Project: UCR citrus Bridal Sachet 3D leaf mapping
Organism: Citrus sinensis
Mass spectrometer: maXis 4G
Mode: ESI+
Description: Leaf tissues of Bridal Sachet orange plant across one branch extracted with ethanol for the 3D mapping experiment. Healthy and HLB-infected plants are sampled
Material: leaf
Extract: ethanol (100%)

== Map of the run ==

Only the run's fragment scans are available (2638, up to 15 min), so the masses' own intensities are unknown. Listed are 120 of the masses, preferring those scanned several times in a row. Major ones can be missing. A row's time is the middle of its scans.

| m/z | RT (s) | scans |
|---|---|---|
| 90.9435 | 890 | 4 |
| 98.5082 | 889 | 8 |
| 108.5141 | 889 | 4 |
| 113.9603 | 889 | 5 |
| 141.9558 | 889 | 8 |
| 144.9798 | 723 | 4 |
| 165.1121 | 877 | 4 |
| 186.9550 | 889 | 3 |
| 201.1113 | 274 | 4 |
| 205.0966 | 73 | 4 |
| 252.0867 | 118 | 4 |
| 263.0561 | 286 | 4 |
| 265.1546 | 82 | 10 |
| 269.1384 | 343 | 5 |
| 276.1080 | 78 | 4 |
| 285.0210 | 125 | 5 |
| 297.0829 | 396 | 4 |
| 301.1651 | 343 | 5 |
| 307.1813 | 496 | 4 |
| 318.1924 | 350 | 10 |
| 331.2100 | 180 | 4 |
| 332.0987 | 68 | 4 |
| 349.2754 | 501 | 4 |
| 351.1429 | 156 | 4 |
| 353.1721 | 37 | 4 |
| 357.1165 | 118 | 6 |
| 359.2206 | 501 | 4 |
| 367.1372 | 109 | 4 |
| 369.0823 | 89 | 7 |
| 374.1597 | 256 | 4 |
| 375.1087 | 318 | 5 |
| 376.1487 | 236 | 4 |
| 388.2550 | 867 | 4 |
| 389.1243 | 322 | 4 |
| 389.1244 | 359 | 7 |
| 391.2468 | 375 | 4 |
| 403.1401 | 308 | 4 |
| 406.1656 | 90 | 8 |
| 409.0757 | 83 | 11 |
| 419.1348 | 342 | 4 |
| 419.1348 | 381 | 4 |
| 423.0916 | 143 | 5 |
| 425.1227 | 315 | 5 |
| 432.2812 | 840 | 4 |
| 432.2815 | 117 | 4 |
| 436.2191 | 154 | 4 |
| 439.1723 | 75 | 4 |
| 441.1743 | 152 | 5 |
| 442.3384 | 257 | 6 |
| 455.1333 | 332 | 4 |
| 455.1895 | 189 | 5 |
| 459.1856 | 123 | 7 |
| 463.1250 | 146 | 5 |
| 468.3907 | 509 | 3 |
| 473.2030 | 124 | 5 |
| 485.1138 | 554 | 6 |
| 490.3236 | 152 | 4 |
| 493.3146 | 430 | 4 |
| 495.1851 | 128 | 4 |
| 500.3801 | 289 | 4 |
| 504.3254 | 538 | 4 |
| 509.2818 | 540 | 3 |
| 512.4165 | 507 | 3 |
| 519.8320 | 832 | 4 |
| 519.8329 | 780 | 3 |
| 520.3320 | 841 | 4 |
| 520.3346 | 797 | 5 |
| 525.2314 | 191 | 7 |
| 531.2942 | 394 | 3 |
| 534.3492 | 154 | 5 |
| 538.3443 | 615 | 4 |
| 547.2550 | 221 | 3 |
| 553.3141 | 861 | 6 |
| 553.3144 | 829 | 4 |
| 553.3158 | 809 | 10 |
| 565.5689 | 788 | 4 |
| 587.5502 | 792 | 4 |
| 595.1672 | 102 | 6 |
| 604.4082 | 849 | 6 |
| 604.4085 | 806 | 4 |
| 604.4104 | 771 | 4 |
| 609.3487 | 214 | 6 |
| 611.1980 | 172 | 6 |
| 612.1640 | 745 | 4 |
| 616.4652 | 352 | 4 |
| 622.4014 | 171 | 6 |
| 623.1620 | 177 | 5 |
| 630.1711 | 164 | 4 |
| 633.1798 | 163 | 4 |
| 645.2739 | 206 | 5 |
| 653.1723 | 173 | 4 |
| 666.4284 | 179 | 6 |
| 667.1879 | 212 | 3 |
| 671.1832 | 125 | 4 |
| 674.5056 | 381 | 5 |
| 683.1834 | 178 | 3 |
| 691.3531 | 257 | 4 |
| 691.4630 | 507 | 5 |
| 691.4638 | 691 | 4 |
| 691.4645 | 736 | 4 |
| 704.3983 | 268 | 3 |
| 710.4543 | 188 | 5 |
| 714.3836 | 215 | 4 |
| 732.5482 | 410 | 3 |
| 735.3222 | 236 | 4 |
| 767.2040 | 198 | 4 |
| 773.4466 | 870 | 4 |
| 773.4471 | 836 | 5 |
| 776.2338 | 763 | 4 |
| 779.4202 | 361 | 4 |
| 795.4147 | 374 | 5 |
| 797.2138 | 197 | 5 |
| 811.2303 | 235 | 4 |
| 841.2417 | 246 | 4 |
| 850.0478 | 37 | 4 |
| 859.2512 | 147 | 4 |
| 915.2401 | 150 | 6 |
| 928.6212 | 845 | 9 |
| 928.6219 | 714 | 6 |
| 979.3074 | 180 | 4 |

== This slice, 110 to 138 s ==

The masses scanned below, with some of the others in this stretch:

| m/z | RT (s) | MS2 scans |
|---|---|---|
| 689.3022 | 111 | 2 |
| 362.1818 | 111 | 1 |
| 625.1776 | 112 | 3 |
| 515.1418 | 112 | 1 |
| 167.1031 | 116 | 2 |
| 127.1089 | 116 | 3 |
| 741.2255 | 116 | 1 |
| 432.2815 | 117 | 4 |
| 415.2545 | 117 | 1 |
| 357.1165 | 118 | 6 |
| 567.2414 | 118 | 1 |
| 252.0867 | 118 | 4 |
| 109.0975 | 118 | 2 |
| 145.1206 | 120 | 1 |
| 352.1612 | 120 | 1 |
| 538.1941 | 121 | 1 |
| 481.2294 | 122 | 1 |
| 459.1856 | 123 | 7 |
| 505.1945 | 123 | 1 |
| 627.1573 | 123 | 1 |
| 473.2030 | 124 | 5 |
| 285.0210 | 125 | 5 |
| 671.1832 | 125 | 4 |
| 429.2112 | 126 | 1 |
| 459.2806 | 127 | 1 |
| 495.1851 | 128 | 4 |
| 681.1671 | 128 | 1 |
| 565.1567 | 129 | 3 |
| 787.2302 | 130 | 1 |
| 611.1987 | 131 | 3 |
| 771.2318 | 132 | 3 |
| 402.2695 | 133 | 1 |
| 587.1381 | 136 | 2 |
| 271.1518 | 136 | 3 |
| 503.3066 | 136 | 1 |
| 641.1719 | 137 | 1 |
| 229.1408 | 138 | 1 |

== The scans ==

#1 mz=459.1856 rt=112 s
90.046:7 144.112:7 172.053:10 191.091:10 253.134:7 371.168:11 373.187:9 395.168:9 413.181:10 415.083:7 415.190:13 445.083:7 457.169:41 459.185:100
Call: Losses from the precursor: CH2O2 to 413.181, CH2O2 + H2O to 395.168, C3H2O3 to 373.187. No confident formula. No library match.

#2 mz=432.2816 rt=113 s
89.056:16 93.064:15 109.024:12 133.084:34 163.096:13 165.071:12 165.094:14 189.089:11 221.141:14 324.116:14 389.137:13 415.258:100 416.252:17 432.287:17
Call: Best ion formula, uncertain: C18H42NO10+. A better scan would help confirm this.

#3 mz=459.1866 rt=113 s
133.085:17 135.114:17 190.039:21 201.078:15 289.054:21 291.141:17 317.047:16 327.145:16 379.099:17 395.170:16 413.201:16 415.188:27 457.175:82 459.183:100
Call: Losses from the precursor: CH2O2 + H2O to 395.170, C5H8O4 to 327.145. No confident formula. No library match.

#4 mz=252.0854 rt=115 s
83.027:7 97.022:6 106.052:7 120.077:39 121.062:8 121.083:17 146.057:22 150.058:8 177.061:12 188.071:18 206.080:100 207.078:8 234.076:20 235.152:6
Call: [M+H]+ of C12H13NO5; best candidate, uncertain: n-carboxyacetyl-d-phenylalanine, O=C(O)CC(=O)NC(Cc1ccccc1)C(=O)O. A better scan would help confirm this.
Possible structures for C12H13NO5 [M+H]+ (probability): 0.63 n-carboxyacetyl-d-phenylalanine, O=C(O)CC(=O)NC(Cc1ccccc1)C(=O)O; 0.37 not listed
Peak assignments: 188.071 = C11H10NO2+ (loss of CH2O2 + H2O); 206.080 = C11H12NO3+ (loss of CH2O2); 234.076 = C12H12NO4+ (loss of H2O)

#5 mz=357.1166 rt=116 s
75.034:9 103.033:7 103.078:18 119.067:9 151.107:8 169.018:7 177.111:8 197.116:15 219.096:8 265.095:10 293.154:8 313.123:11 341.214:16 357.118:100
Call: Best ion formula, uncertain: C16H21O9+. May be an in-source fragment.

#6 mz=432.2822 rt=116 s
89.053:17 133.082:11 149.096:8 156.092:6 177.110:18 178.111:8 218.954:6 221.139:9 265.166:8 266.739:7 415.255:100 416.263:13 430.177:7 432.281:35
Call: Best ion formula, uncertain: C18H42NO10+. Another ion of the same compound would help confirm this.
Peak assignments: 149.096 = C10H13O+; 177.110 = C8H17O4+; 415.255 = C18H39O10+ (loss of NH3); 432.281 = precursor

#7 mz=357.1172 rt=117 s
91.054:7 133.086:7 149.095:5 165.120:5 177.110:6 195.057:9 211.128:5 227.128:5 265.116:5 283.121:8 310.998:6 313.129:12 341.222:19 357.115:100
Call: Best ion formula, uncertain: C16H21O9+. May be an in-source fragment.

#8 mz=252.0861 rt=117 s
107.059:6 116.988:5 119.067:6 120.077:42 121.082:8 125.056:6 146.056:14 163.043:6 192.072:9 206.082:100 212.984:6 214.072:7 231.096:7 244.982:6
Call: [M+H]+ of C12H13NO5; best candidate, uncertain: n-carboxyacetyl-d-phenylalanine, O=C(O)CC(=O)NC(Cc1ccccc1)C(=O)O. A better scan would help confirm this.
Possible structures for C12H13NO5 [M+H]+ (probability): 0.58 n-carboxyacetyl-d-phenylalanine, O=C(O)CC(=O)NC(Cc1ccccc1)C(=O)O; 0.42 not listed
Peak assignments: 206.082 = C11H12NO3+ (loss of CH2O2); 214.072 = C9H12NO5+ (loss of C3H2)

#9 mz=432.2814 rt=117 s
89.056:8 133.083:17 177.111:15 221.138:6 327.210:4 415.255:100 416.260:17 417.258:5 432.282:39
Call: [M+NH4]+ of C18H38O10, probably Nonaethylene glycol, OCCOCCOCCOCCOCCOCCOCCOCCOCCO. Class: Organooxygen compounds.
Possible structures for C18H38O10 [M+NH4]+ (probability): 0.84 Nonaethylene glycol, OCCOCCOCCOCCOCCOCCOCCOCCOCCO; 0.16 not listed
Peak assignments: 177.111 = C8H17O4+ (*CCOCCOCCOCCO); 221.138 = C10H21O5+ (*CCOCCOCCOCCOCCO); 415.255 = C18H39O10+ (loss of NH3); 432.282 = precursor

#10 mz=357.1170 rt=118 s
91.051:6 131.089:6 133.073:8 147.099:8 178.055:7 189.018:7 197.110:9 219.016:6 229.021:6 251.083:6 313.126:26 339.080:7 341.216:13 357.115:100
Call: Losses from the precursor: CO2 to 313.126. No confident formula. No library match.

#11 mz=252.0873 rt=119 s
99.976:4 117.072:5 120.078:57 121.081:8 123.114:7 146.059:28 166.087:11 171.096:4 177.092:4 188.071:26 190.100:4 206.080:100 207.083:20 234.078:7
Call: [M+H]+ of C12H13NO5; best candidate, uncertain: n-carboxyacetyl-d-phenylalanine, O=C(O)CC(=O)NC(Cc1ccccc1)C(=O)O. Class: Carboxylic acids and derivatives. A better scan would help confirm this.
Possible structures for C12H13NO5 [M+H]+ (probability): 0.51 n-carboxyacetyl-d-phenylalanine, O=C(O)CC(=O)NC(Cc1ccccc1)C(=O)O; 0.49 not listed
Peak assignments: 146.059 = C9H8NO+; 188.071 = C11H10NO2+ (loss of CH2O2 + H2O); 206.080 = C11H12NO3+ (loss of CH2O2)

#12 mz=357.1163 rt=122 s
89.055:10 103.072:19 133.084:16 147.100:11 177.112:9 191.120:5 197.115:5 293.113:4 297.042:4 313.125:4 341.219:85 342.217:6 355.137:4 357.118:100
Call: Best ion formula, uncertain: C14H22NaO9+. Another ion of the same compound would help confirm this.

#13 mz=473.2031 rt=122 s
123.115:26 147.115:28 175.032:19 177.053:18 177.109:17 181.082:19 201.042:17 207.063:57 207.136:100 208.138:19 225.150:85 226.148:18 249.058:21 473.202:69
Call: Best ion formula, uncertain: C22H33O11+. A better scan would help confirm this.

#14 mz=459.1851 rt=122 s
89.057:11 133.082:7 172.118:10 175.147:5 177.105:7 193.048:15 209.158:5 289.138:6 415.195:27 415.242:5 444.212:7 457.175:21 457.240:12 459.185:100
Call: Losses from the precursor: CO2 to 415.195. No confident formula. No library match.

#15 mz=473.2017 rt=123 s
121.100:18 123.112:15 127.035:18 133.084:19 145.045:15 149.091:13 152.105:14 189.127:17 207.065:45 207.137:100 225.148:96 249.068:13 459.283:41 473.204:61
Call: Best ion formula, uncertain: C22H33O11+.
Peak assignments: 121.100 = C9H13+; 133.084 = C6H13O3+; 189.127 = C13H17O+; 207.065 = C11H11O4+; 207.137 = C13H19O2+; 225.148 = C13H21O3+; 473.204 = precursor

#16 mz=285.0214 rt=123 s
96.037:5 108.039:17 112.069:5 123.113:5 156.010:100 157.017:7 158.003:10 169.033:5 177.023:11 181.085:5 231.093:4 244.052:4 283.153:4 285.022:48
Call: [M+H]+ of C10H9ClN4O2S; best candidate, uncertain: Sulfaclozine, Nc1ccc(S(=O)(=O)Nc2cncc(Cl)n2)cc1. Class: Benzene and substituted derivatives.
Possible structures for C10H9ClN4O2S [M+H]+ (probability): 0.58 Sulfaclozine, Nc1ccc(S(=O)(=O)Nc2cncc(Cl)n2)cc1; 0.28 Sulfachloropyridazine, Nc1ccc(S(=O)(=O)Nc2ccc(Cl)nn2)cc1; 0.14 not listed
Peak assignments: 156.010 = C6H6NO2S+; 157.017 = C4H5N4OS+; 285.022 = precursor

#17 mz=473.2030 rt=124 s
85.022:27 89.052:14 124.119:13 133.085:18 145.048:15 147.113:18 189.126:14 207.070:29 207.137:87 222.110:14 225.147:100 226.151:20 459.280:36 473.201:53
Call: Best ion formula, uncertain: C22H33O11+. A better scan would help confirm this.
Peak assignments: 133.085 = C6H13O3+; 145.048 = C6H9O4+; 189.126 = C13H17O+; 207.137 = C13H19O2+; 225.147 = C13H21O3+; 473.201 = precursor

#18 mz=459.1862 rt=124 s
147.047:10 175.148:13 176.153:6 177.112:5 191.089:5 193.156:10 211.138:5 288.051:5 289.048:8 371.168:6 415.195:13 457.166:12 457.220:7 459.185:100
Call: Losses from the precursor: CO2 to 415.195. No confident formula. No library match.

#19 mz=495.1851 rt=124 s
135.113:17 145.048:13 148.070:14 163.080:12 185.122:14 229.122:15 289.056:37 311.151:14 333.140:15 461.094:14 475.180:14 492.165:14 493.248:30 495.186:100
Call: Best ion formula, uncertain: C24H31O11+. A better scan would help confirm this.

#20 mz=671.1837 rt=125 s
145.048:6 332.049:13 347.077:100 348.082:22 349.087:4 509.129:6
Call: Likely formula C29H34O18 ([M+H]+, ion C29H35O18+). Class: Flavonoids.
Possible structures for C29H34O18 [M+H]+ (probability): 0.08 COc1cc(-c2oc3cc(O)c(OC)c(O)c3c(=O)c2OC2OC(COC3OC(CO)C(O)C(O)C3O)C(O)C(O)C2O)ccc1O; 0.03 Limocitrin 3-O-sophoroside, COc1cc(-c2oc3c(OC)c(O)cc(O)c3c(=O)c2OC2OC(CO)C(O)C(O)C2OC2OC(CO)C(O)C(O)C2O)ccc1O; 0.03 COc1cc(-c2oc3c(OC)c(O)cc(O)c3c(=O)c2OC2OC(COC3OC(CO)C(O)C(O)C3O)C(O)C(O)C2O)ccc1O (in silico); 0.86 not listed
Peak assignments: 145.048 = C6H9O4+; 347.077 = C17H15O8+; 509.129 = C23H25O13+

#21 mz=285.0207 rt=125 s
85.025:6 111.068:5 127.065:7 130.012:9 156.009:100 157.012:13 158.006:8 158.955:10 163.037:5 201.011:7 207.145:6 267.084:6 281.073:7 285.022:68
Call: [M+H]+ of C10H9ClN4O2S; best candidate, uncertain: Sulfaclozine, Nc1ccc(S(=O)(=O)Nc2cncc(Cl)n2)cc1. Class: Benzene and substituted derivatives.
Possible structures for C10H9ClN4O2S [M+H]+ (probability): 0.58 Sulfaclozine, Nc1ccc(S(=O)(=O)Nc2cncc(Cl)n2)cc1; 0.35 Sulfachloropyridazine, Nc1ccc(S(=O)(=O)Nc2ccc(Cl)nn2)cc1; 0.07 not listed

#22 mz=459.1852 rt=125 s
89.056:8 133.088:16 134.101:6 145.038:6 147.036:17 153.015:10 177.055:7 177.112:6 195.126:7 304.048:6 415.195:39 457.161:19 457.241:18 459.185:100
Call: Losses from the precursor: CO2 to 415.195. No confident formula. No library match.

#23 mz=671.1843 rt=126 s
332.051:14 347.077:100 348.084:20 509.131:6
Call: Likely formula C29H34O18 ([M+H]+, ion C29H35O18+). Class: Flavonoids.
Possible structures for C29H34O18 [M+H]+ (probability): 0.08 COc1cc(-c2oc3cc(O)c(OC)c(O)c3c(=O)c2OC2OC(COC3OC(CO)C(O)C(O)C3O)C(O)C(O)C2O)ccc1O; 0.03 Limocitrin 3-O-sophoroside, COc1cc(-c2oc3c(OC)c(O)cc(O)c3c(=O)c2OC2OC(CO)C(O)C(O)C2OC2OC(CO)C(O)C(O)C2O)ccc1O; 0.03 COc1cc(-c2oc3c(OC)c(O)cc(O)c3c(=O)c2OC2OC(COC3OC(CO)C(O)C(O)C3O)C(O)C(O)C2O)ccc1O (in silico); 0.86 not listed
Peak assignments: 347.077 = C17H15O8+

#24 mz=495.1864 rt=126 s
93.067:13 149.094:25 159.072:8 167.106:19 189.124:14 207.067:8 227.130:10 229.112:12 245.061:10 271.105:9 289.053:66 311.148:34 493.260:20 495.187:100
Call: Best ion formula, uncertain: C24H31O11+. A better scan would help confirm this.

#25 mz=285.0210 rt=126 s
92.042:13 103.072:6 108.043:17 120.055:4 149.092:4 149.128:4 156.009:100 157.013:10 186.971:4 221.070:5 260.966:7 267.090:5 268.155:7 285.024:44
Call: [M+H]+ of C10H9ClN4O2S; best candidate, uncertain: Sulfachloropyridazine, Nc1ccc(S(=O)(=O)Nc2ccc(Cl)nn2)cc1.
Possible structures for C10H9ClN4O2S [M+H]+ (probability): 0.61 Sulfachloropyridazine, Nc1ccc(S(=O)(=O)Nc2ccc(Cl)nn2)cc1; 0.39 not listed
Peak assignments: 120.055 = C6H6N3+; 186.971 = C6H4ClN2OS+ (loss of C4H6N2O)

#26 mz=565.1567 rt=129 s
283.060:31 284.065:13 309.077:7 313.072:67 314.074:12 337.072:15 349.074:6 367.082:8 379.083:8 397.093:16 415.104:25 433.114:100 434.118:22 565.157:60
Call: Likely formula C26H28O14 ([M+H]+, ion C26H29O14+). Class: Flavonoids.
Possible structures for C26H28O14 [M+H]+ (probability): 0.10 Isovitexin 2''-O-arabinoside, O=c1cc(-c2ccc(O)cc2)oc2cc(O)c(C3OC(CO)C(O)C(O)C3OC3OCC(O)C(O)C3O)c(O)c12; 0.06 O=c1cc(-c2ccc(O)cc2)oc2c(C3OC(CO)C(O)C(O)C3OC3OCC(O)C(O)C3O)c(O)cc(O)c12; 0.04 O=c1cc(-c2ccc(O)cc2)oc2c(C3OC(CO)C(O)C(O)C3OC3OC(CO)C(O)C3O)c(O)cc(O)c12; 0.80 not listed
Peak assignments: 283.060 = C16H11O5+; 309.077 = C18H13O5+; 313.072 = C17H13O6+; 349.074 = C13H17O11+; 379.083 = C14H19O12+; 433.114 = C21H21O10+; 565.157 = precursor

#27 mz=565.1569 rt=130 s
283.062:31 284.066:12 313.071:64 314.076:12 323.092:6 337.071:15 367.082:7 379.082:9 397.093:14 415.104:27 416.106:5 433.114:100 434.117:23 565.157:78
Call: Likely formula C26H28O14 ([M+H]+, ion C26H29O14+). Class: Flavonoids.
Possible structures for C26H28O14 [M+H]+ (probability): 0.10 Isovitexin 2''-O-arabinoside, O=c1cc(-c2ccc(O)cc2)oc2cc(O)c(C3OC(CO)C(O)C(O)C3OC3OCC(O)C(O)C3O)c(O)c12; 0.06 O=c1cc(-c2ccc(O)cc2)oc2c(C3OC(CO)C(O)C(O)C3OC3OCC(O)C(O)C3O)c(O)cc(O)c12; 0.04 O=c1cc(-c2ccc(O)cc2)oc2c(C3OC(CO)C(O)C(O)C3OC3OC(CO)C(O)C3O)c(O)cc(O)c12; 0.80 not listed
Peak assignments: 283.062 = C16H11O5+; 313.071 = C17H13O6+; 323.092 = C19H15O5+; 337.071 = C19H13O6+; 367.082 = C20H15O7+; 433.114 = C21H21O10+; 565.157 = precursor

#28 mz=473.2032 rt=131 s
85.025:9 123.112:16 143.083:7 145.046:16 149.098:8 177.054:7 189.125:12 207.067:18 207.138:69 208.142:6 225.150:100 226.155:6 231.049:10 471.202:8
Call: Best ion formula, uncertain: C22H33O11+. A better scan would help confirm this.
Peak assignments: 177.054 = C10H9O3+; 189.125 = C13H17O+; 207.138 = C13H19O2+; 225.150 = C13H21O3+; 231.049 = C9H11O7+

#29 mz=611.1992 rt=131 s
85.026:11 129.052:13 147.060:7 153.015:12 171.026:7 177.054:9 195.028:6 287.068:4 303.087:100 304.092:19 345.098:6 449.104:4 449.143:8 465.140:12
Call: [M+H]+ of C28H34O15; a weak lead is Hesperidin, COc1ccc(C2CC(=O)c3c(O)cc(OC4OC(COC5OC(C)C(O)C(O)C5O)C(O)C(O)C4O)cc3O2)cc1O or something close to it. Class: Flavonoids.
Peak assignments: 177.054 = C10H9O3+; 195.028 = C9H7O5+; 287.068 = C19H11O3+; 303.087 = C16H15O6+; 449.104 = C21H21O11+; 449.143 = C22H25O10+; 465.140 = C22H25O11+

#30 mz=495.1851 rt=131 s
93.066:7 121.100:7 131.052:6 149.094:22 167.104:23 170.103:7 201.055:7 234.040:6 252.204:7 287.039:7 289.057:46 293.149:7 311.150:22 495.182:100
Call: Best ion formula, uncertain: C24H31O11+. A better scan would help confirm this.

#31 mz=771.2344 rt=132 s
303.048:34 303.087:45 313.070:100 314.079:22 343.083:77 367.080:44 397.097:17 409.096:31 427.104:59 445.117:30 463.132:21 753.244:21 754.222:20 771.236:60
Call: [M+H]+ of C34H42O20; a weak lead is 7-O-[alpha-rhamnosyl-(1->2)-glucosyl]isoscoparin, COc1cc(-c2cc(=O)c3c(O)c(C4OC(CO)C(O)C(O)C4O)c(OC4OC(CO)C(O)C(O)C4OC4OC(C)C(O)C(O)C4O)cc3o2)ccc1O or something close to it. Class: Flavonoids.
Peak assignments: 303.048 = C15H11O7+; 303.087 = C16H15O6+; 313.070 = C17H13O6+; 367.080 = C20H15O7+; 445.117 = C15H25O15+; 463.132 = C15H27O16+; 771.236 = precursor

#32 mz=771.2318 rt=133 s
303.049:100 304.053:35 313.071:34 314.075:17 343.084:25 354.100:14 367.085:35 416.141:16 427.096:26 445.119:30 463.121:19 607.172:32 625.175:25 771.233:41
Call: Best ion formula, uncertain: C34H43O20+.
Peak assignments: 303.049 = C15H11O7+; 313.071 = C17H13O6+; 343.084 = C11H19O12+; 367.085 = C13H19O12+; 445.119 = C15H25O15+; 463.121 = C22H23O11+; 607.172 = C21H35O20+; 625.175 = C28H33O16+; 771.233 = precursor

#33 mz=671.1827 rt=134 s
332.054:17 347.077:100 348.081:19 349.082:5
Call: Likely formula C29H34O18 ([M+H]+, ion C29H35O18+). Class: Flavonoids.
Possible structures for C29H34O18 [M+H]+ (probability): 0.08 COc1cc(-c2oc3cc(O)c(OC)c(O)c3c(=O)c2OC2OC(COC3OC(CO)C(O)C(O)C3O)C(O)C(O)C2O)ccc1O; 0.03 Limocitrin 3-O-sophoroside, COc1cc(-c2oc3c(OC)c(O)cc(O)c3c(=O)c2OC2OC(CO)C(O)C(O)C2OC2OC(CO)C(O)C(O)C2O)ccc1O; 0.03 COc1cc(-c2oc3c(OC)c(O)cc(O)c3c(=O)c2OC2OC(COC3OC(CO)C(O)C(O)C3O)C(O)C(O)C2O)ccc1O (in silico); 0.86 not listed
Peak assignments: 347.077 = C17H15O8+

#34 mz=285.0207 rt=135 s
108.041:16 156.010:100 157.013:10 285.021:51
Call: [M+H]+ of C10H9ClN4O2S, probably Sulfachloropyridazine, Nc1ccc(S(=O)(=O)Nc2ccc(Cl)nn2)cc1. Class: Benzene and substituted derivatives.
Possible structures for C10H9ClN4O2S [M+H]+ (probability): 0.89 Sulfachloropyridazine, Nc1ccc(S(=O)(=O)Nc2ccc(Cl)nn2)cc1; 0.04 Sulfaclozine, Nc1ccc(S(=O)(=O)Nc2cncc(Cl)n2)cc1; 0.07 not listed
Peak assignments: 156.010 = C6H6NO2S+ (*S(=O)(=O)c1ccc(N)cc1); 285.021 = precursor

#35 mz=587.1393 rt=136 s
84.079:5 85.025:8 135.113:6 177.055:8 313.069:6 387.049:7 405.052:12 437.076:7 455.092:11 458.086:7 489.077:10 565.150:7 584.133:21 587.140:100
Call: The ion is C26H28NaO14+. A better scan would help confirm this.

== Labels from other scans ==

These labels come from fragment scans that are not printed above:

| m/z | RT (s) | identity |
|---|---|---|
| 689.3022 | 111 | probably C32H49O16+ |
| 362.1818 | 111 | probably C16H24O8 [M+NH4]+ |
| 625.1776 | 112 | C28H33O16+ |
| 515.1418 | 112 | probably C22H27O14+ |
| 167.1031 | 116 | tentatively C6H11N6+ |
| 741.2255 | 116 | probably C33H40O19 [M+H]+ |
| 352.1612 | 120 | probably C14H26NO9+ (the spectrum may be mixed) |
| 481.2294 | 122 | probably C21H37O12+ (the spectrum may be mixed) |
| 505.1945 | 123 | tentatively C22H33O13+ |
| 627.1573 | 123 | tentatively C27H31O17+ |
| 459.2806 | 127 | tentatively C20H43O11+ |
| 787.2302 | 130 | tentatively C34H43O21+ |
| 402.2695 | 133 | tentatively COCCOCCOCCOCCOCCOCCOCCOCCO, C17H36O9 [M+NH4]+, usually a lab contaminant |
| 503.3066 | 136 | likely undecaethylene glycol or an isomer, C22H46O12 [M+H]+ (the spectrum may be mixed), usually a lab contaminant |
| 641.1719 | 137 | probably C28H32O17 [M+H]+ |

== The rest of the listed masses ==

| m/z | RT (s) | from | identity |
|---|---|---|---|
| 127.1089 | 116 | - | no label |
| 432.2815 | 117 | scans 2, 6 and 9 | likely Nonaethylene glycol, C18H38O10 [M+NH4]+, usually a lab contaminant |
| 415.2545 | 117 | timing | probably [M+H]+ of the molecule that gives 432.2815 (likely Nonaethylene glycol), usually a lab contaminant |
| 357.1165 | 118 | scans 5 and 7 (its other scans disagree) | tentatively C16H21O9+ |
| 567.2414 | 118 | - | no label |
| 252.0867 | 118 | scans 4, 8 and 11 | tentatively n-carboxyacetyl-d-phenylalanine, C12H13NO5 [M+H]+ |
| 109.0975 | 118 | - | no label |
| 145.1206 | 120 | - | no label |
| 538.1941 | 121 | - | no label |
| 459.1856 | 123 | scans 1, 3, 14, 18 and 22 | no label |
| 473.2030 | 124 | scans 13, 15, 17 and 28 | tentatively C22H33O11+ |
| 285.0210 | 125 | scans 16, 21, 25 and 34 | likely Sulfachloropyridazine, C10H9ClN4O2S [M+H]+, often an added standard |
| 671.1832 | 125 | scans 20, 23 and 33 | probably C29H34O18 [M+H]+ |
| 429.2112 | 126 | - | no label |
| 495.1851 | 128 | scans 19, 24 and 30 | tentatively C24H31O11+ |
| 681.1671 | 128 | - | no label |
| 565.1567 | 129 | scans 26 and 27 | probably C26H28O14 [M+H]+ |
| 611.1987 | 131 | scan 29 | tentatively Hesperidin or an isomer, C28H34O15 [M+H]+ |
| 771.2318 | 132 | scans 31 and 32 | tentatively 7-O-[alpha-rhamnosyl-(1->2)-glucosyl]isoscoparin or an isomer, C34H42O20 [M+H]+ |
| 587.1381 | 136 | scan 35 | probably C26H28NaO14+ |
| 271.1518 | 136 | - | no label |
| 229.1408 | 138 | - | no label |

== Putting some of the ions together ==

- At 117 s, 2 masses probably come from one molecule, likely Nonaethylene glycol (C18H38O10), usually a lab contaminant: 432.2815 [M+NH4]+ and 415.2545 [M+H]+.